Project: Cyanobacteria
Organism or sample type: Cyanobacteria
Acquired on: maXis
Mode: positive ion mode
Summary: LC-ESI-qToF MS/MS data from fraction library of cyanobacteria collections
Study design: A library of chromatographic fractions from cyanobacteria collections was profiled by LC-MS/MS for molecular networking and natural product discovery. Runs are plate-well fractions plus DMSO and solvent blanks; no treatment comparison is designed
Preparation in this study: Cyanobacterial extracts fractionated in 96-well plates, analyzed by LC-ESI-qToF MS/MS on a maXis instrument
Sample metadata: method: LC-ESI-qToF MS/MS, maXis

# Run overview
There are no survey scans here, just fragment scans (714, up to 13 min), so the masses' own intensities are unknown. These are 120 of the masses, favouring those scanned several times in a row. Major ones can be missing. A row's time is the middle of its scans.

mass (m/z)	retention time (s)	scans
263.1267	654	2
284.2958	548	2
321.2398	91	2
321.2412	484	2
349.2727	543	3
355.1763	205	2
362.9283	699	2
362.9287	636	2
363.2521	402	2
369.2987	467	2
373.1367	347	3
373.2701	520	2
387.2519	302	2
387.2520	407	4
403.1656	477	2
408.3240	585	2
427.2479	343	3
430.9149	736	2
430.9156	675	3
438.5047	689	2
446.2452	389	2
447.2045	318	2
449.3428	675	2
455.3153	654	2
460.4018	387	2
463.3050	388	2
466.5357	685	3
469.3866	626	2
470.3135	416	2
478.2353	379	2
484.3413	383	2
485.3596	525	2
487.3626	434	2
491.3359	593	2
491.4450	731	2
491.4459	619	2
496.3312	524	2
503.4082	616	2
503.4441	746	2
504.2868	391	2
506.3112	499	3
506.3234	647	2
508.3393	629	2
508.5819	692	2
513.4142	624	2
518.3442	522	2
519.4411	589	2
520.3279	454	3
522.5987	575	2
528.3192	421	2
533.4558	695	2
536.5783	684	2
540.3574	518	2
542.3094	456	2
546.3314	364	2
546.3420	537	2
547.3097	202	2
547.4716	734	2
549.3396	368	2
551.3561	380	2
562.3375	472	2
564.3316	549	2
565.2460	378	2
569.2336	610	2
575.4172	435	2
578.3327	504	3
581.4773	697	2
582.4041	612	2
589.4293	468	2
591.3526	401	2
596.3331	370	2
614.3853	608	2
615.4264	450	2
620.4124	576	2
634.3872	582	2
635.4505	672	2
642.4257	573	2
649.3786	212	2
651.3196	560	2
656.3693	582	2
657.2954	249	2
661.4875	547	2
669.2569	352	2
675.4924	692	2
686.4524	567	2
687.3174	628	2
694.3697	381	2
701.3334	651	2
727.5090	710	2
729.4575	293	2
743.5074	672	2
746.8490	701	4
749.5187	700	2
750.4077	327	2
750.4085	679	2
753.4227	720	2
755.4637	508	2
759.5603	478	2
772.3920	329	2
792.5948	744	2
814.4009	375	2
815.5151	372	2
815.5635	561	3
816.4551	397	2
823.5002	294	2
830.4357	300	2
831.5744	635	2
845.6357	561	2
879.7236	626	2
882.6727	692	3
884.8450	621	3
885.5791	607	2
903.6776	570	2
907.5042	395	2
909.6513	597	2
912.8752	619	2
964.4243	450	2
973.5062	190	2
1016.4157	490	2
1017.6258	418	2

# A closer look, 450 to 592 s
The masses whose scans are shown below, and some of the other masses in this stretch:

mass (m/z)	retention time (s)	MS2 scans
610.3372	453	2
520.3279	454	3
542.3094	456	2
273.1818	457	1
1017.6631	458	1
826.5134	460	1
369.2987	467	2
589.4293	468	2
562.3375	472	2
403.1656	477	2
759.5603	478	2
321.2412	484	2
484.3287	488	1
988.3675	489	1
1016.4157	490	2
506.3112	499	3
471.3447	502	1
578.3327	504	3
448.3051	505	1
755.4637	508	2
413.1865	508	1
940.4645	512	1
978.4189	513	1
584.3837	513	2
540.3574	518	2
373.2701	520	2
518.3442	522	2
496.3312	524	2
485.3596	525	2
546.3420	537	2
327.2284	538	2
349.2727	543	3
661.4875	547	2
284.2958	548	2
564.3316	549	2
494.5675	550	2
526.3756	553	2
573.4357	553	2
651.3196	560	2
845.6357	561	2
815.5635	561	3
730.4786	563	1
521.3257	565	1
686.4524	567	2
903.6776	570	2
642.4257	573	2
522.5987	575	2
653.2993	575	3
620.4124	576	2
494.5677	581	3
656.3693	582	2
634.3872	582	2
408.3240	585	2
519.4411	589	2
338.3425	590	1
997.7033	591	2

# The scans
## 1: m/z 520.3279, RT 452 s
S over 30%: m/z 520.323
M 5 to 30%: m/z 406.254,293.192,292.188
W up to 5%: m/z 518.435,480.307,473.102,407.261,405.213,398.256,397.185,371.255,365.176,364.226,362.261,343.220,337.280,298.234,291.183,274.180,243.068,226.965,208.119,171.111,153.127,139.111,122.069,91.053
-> [M+Na]+ of C27H47NO7; best candidate, uncertain: Tumonoic acid i, CCCCC(C)CC(C)C(=O)N1CCCC1C(=O)OC(C(=O)OC(C(=O)O)C(C)CC)C(C)CC. Confidence 0.66.
Peak assignments:
520.323: C27H47NNaO7+ (precursor)
398.256: C21H36NO6+
364.226: C24H30NO2+
343.220: C20H32NaO3+
208.119: C8H18NO5+
153.127: C10H17O+
139.111: C9H15O+
Candidates for C27H47NO7 [M+Na]+, with the chance of each:
Tumonoic acid i, CCCCC(C)CC(C)C(=O)N1CCCC1C(=O)OC(C(=O)OC(C(=O)O)C(C)CC)C(C)CC, p=66%
not listed, p=34%

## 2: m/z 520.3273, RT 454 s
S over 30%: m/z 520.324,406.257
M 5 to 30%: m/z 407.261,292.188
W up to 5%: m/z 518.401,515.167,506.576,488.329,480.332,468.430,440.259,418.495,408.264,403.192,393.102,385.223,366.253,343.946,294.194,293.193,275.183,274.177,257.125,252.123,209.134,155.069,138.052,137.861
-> Likely formula C27H47NO7 ([M+Na]+, ion C27H47NNaO7+). Confidence 0.74. Class: Peptidomimetics.
Peak assignments:
520.324: C27H47NNaO7+ (precursor)
138.052: C5H9NNaO2+
Candidates for C27H47NO7 [M+Na]+, with the chance of each:
Tumonoic acid i, CCCCC(C)CC(C)C(=O)N1CCCC1C(=O)OC(C(=O)OC(C(=O)O)C(C)CC)C(C)CC, p=45%
not listed, p=55%

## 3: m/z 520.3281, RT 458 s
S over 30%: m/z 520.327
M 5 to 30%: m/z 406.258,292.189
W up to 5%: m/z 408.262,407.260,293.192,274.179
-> Likely formula C27H47NO7 ([M+Na]+, ion C27H47NNaO7+). Confidence 0.78. Class: Peptidomimetics.
Candidates for C27H47NO7 [M+Na]+, with the chance of each:
Tumonoic acid i, CCCCC(C)CC(C)C(=O)N1CCCC1C(=O)OC(C(=O)OC(C(=O)O)C(C)CC)C(C)CC, p=45%
not listed, p=55%

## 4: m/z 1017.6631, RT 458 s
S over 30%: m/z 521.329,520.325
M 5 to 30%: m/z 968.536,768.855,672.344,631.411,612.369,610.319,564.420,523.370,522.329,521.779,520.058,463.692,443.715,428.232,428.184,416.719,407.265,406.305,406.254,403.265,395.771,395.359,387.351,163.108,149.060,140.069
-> Comes out with scan 1, and the two masses fit one molecule, C27H47NO7, as [M+Na]+ there and [2M+Na]+ here. The ion is then C54H94N2NaO14+.

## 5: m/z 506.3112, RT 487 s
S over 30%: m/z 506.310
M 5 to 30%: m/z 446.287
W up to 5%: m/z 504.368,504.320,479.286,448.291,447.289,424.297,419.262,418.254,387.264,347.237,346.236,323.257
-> Likely formula C26H45NO7 ([M+Na]+, ion C26H45NNaO7+). This scan alone may not settle the call. Confidence 0.80.
Peak assignments:
506.310: C26H45NNaO7+ (precursor)
446.287: C24H41NNaO5+
Candidates for C26H45NO7 [M+Na]+, with the chance of each:
CCCCCCCCC=CCCCCC(OC(C)=O)C(OC(C)=O)C(COC(C)=O)NC(C)=O, p=34%
COCCCC(=O)CCCCCCCCCC1C2OC(C)(C)OC2C(COC(C)=O)N1C(C)=O, p=3%
not listed, p=63%

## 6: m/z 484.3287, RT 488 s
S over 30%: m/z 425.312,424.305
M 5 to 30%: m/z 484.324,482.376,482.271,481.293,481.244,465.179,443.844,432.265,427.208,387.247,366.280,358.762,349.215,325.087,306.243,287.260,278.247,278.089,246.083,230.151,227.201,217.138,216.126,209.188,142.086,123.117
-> Ion formula probably C26H46NO7+. Another ion of the same compound would help confirm this. Confidence 0.76.
Peak assignments:
484.324: C26H46NO7+ (precursor)
424.305: C24H42NO5+
366.280: C25H36NO+
306.243: C19H32NO2+
278.247: C18H32NO+
227.201: C14H27O2+
209.188: C14H25O+
142.086: C7H12NO2+
123.117: C9H15+

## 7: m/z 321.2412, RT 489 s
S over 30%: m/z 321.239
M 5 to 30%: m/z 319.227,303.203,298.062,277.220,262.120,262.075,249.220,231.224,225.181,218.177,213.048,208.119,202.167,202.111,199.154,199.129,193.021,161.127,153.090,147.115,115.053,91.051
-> Ion formula probably C20H33O3+. This scan alone may not settle the call.

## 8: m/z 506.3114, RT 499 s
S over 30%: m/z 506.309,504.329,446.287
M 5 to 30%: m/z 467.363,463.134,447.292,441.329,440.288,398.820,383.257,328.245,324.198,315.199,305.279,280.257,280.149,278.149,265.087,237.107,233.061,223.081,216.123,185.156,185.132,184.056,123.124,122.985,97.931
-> Ion formula probably C26H45NNaO7+. This scan alone may not settle the call.

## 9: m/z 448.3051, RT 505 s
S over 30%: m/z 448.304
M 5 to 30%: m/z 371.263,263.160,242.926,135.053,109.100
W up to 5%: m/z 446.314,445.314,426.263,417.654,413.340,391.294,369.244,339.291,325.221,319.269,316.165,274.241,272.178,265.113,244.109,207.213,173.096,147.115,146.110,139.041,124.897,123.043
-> Ion formula probably C26H42NO5+.

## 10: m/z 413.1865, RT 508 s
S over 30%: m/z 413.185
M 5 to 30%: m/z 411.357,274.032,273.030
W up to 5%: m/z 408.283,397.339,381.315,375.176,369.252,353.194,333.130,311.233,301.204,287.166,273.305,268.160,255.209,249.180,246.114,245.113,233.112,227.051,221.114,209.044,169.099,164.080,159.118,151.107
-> [M+Na]+ of C22H31O4P; best candidate, uncertain: Isodecyl diphenyl phosphate, CC(C)CCCCCCCOP(=O)(Oc1ccccc1)Oc1ccccc1.

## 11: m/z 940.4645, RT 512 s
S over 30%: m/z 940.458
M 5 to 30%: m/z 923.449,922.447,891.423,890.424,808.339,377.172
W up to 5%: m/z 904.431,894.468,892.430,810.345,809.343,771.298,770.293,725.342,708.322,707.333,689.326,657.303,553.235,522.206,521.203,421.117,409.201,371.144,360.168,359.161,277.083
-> Likely Hoiamide B, CCCC(C)C(O)C(C)C1OC(=O)C(C(C)O)NC(=O)C(C(C)CC)OC(=O)C(C)C(O)C(C(C)CC)NC(=O)C2(C)CSC(=N2)C2(C)CSC(=N2)c2csc(n2)CC(OC)C1C or a close isomer (C45H73N5O10S3, [M+H]+). Confidence 0.75. Class: Peptidomimetics.
Peak assignments:
940.458: C45H74N5O10S3+ (precursor)
922.447: C45H72N5O9S3+
904.431: C45H70N5O8S3+
894.468: C44H72N5O10S2+
890.424: C44H68N5O8S3+
771.298: C36H55N2O10S3+
770.293: C34H52N5O9S3+
Candidates for C45H73N5O10S3 [M+H]+, with the chance of each:
Hoiamide B, CCCC(C)C(O)C(C)C1OC(=O)C(C(C)O)NC(=O)C(C(C)CC)OC(=O)C(C)C(O)C(C(C)CC)NC(=O)C2(C)CSC(=N2)C2(C)CSC(=N2)c2csc(n2)CC(OC)C1C, p=43%
CCCC(C)C(O)C(C)C1OC(=O)CC(C(C)O)NC(=O)C(C(C)C)OC(=O)C(C)C(O)C(C(C)CC)NC(=O)C2(C)CSC(=N2)C2(C)CSC(=N2)c2csc(n2)CC(OC)C1C, p=25%
not listed, p=32%

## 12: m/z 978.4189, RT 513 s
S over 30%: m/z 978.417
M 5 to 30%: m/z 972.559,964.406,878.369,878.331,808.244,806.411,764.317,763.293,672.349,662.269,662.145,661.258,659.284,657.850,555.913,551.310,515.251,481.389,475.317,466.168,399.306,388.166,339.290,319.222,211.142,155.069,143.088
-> Comes out with scan 11, and the two masses fit one molecule, C45H73N5O10S3, as [M+H]+ there and [M+K]+ here. [M+K]+ of C45H73N5O10S3; a weak lead is Hoiamide B, CCCC(C)C(O)C(C)C1OC(=O)C(C(C)O)NC(=O)C(C(C)CC)OC(=O)C(C)C(O)C(C(C)CC)NC(=O)C2(C)CSC(=N2)C2(C)CSC(=N2)c2csc(n2)CC(OC)C1C or something close to it. Another ion of the same compound would help confirm this. Confidence 0.65.
Peak assignments:
978.417: C45H73KN5O10S3+ (precursor)
964.406: C44H71KN5O10S3+
143.088: C8H15S+

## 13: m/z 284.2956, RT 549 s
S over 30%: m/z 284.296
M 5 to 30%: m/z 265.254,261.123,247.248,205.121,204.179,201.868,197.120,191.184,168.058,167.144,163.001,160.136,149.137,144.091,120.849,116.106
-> Ion formula probably C18H38NO+. This scan alone may not settle the call.

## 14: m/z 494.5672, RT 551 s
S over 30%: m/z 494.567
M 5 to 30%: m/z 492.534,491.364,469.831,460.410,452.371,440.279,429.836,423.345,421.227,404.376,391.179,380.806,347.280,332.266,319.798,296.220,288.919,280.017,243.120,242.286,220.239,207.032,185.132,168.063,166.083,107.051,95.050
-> Ion formula probably C34H72N+. This scan alone may not settle the call.

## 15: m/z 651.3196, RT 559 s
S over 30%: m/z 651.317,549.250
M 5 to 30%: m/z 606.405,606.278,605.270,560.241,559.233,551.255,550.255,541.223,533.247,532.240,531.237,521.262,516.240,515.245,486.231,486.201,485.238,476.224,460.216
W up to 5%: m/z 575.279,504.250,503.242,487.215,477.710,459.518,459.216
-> Likely formula C38H42N4O6 ([M+H]+, ion C38H43N4O6+). Confidence 0.92. Class: Tetrapyrroles and derivatives.
Peak assignments:
651.317: C38H43N4O6+ (precursor)
605.270: C36H37N4O5+
560.241: C36H34NO5+
549.250: C33H33N4O4+
533.247: C34H33N2O4+
531.237: C33H31N4O3+
486.231: C30H32NO5+
476.224: C32H30NO3+
460.216: C28H30NO5+

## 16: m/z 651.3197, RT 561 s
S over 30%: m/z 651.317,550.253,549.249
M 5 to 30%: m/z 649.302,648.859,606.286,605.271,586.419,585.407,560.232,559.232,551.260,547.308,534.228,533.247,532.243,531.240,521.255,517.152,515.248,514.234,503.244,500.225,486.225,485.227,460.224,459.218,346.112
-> Likely formula C38H42N4O6 ([M+H]+, ion C38H43N4O6+). This scan alone may not settle the call. Confidence 0.89.
Peak assignments:
651.317: C38H43N4O6+ (precursor)
605.271: C36H37N4O5+
549.249: C33H33N4O4+
534.228: C34H32NO5+
533.247: C34H33N2O4+
531.240: C33H31N4O3+
500.225: C34H30NO3+

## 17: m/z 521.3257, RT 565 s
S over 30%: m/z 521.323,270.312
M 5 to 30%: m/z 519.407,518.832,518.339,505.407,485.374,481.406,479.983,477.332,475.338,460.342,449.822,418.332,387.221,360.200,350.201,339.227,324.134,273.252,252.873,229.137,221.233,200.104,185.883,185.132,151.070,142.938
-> Ion formula probably C31H46NaO5+. Another ion of the same compound would help confirm this. Some main peaks are unassigned, so the spectrum may be mixed.

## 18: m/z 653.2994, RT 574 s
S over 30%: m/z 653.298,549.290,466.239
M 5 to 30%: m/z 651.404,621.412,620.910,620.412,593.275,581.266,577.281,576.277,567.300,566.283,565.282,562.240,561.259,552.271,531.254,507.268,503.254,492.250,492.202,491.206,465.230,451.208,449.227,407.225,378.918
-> Likely formula C37H40N4O7 ([M+H]+, ion C37H41N4O7+). This scan alone may not settle the call. Confidence 0.72.
Peak assignments:
653.298: C37H41N4O7+ (precursor)
593.275: C35H37N4O5+
581.266: C35H37N2O6+
577.281: C35H37N4O4+
567.300: C34H39N4O4+
565.282: C34H37N4O4+
561.259: C32H37N2O7+
466.239: C31H32NO3+

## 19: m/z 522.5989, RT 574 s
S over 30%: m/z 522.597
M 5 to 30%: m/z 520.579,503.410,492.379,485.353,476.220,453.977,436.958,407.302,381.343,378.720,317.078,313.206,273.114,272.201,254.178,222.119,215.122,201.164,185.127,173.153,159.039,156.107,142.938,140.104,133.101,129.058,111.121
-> Ion formula probably C36H76N+. This scan alone may not settle the call.

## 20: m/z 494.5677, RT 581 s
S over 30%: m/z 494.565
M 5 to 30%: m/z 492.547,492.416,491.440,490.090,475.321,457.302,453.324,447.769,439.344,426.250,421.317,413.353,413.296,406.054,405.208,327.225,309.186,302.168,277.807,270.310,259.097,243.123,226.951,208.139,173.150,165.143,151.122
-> Ion formula probably C34H72N+. This scan alone may not settle the call.

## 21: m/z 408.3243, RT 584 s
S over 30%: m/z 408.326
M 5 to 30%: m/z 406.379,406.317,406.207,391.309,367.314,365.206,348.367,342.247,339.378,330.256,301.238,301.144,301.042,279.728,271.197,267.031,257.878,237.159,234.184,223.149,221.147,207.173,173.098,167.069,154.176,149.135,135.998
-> Ion formula probably C26H43NNaO+. Another ion of the same compound would help confirm this.

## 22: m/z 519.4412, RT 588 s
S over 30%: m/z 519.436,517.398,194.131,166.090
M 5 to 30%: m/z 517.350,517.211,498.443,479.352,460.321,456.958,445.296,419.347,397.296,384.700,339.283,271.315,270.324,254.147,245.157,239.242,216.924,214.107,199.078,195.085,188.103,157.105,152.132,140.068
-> Ion formula probably C33H59O4+. Another ion of the same compound would help confirm this. Some main peaks are unassigned, so the spectrum may be mixed.

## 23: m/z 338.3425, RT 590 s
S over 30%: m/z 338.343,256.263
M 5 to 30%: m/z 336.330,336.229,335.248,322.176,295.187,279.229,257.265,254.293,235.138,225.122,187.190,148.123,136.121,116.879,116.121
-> Ion formula probably C22H44NO+. This scan alone may not settle the call.

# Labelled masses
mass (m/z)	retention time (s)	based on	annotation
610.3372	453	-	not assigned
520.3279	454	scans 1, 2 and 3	tentatively Tumonoic acid i, C27H47NO7 [M+Na]+
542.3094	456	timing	probably [M+2Na-H]+ of the molecule that gives 520.3279 (tentatively Tumonoic acid i)
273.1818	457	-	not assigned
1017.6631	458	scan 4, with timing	probably [2M+Na]+ of the molecule that gives 520.3279 (tentatively Tumonoic acid i)
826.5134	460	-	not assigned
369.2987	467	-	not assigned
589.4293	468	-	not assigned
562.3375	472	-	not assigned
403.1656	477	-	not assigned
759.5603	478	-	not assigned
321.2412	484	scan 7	tentatively C20H33O3+
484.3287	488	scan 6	tentatively C26H46NO7+
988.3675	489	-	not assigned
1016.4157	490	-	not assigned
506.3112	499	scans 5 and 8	probably C26H45NO7 [M+Na]+
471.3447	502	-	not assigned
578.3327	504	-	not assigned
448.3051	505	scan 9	tentatively C26H42NO5+
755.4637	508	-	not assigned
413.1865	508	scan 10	tentatively Isodecyl diphenyl phosphate, C22H31O4P [M+Na]+, usually a lab contaminant
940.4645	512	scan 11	likely Hoiamide B or an isomer, C45H73N5O10S3 [M+H]+
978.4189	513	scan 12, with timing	probably [M+K]+ of the molecule that gives 940.4645 (likely Hoiamide B or an isomer)
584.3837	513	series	probably an ethoxylated polymer, in a series with steps of C2H4O
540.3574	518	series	probably an ethoxylated polymer, in a series with steps of C2H4O
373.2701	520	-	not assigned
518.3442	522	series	probably an ethoxylated polymer, in a series with steps of C2H4O
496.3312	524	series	probably an ethoxylated polymer, in a series with steps of C2H4O
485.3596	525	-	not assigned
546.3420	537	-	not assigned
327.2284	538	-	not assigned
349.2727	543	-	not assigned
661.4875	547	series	probably an ethoxylated polymer, in a series with steps of C2H4O
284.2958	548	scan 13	tentatively C18H38NO+
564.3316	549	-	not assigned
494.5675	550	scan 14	tentatively C34H72N+
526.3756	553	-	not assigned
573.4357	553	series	probably an ethoxylated polymer, in a series with steps of C2H4O
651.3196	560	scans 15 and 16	probably C38H42N4O6 [M+H]+
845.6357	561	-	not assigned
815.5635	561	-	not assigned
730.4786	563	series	probably an ethoxylated polymer, in a series with steps of C2H4O
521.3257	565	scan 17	tentatively C31H46NaO5+ (the spectrum may be mixed)
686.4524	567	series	probably an ethoxylated polymer, in a series with steps of C2H4O
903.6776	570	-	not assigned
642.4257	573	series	probably an ethoxylated polymer, in a series with steps of C2H4O
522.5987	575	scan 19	tentatively C36H76N+
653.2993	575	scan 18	probably C37H40N4O7 [M+H]+
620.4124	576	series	probably an ethoxylated polymer, in a series with steps of C2H4O
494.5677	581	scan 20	tentatively C34H72N+
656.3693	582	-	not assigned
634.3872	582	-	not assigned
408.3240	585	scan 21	tentatively C26H43NNaO+
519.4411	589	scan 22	tentatively C33H59O4+ (the spectrum may be mixed)
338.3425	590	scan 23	tentatively C22H44NO+
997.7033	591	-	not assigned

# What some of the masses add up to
- At 454 s, 3 masses probably come from one molecule, tentatively Tumonoic acid i (C27H47NO7): 520.3279 [M+Na]+, 542.3094 [M+2Na-H]+ and 1017.6631 [2M+Na]+.
- At 512 s, 2 masses probably come from one molecule, likely Hoiamide B or an isomer (C45H73N5O10S3): 940.4645 [M+H]+ and 978.4189 [M+K]+.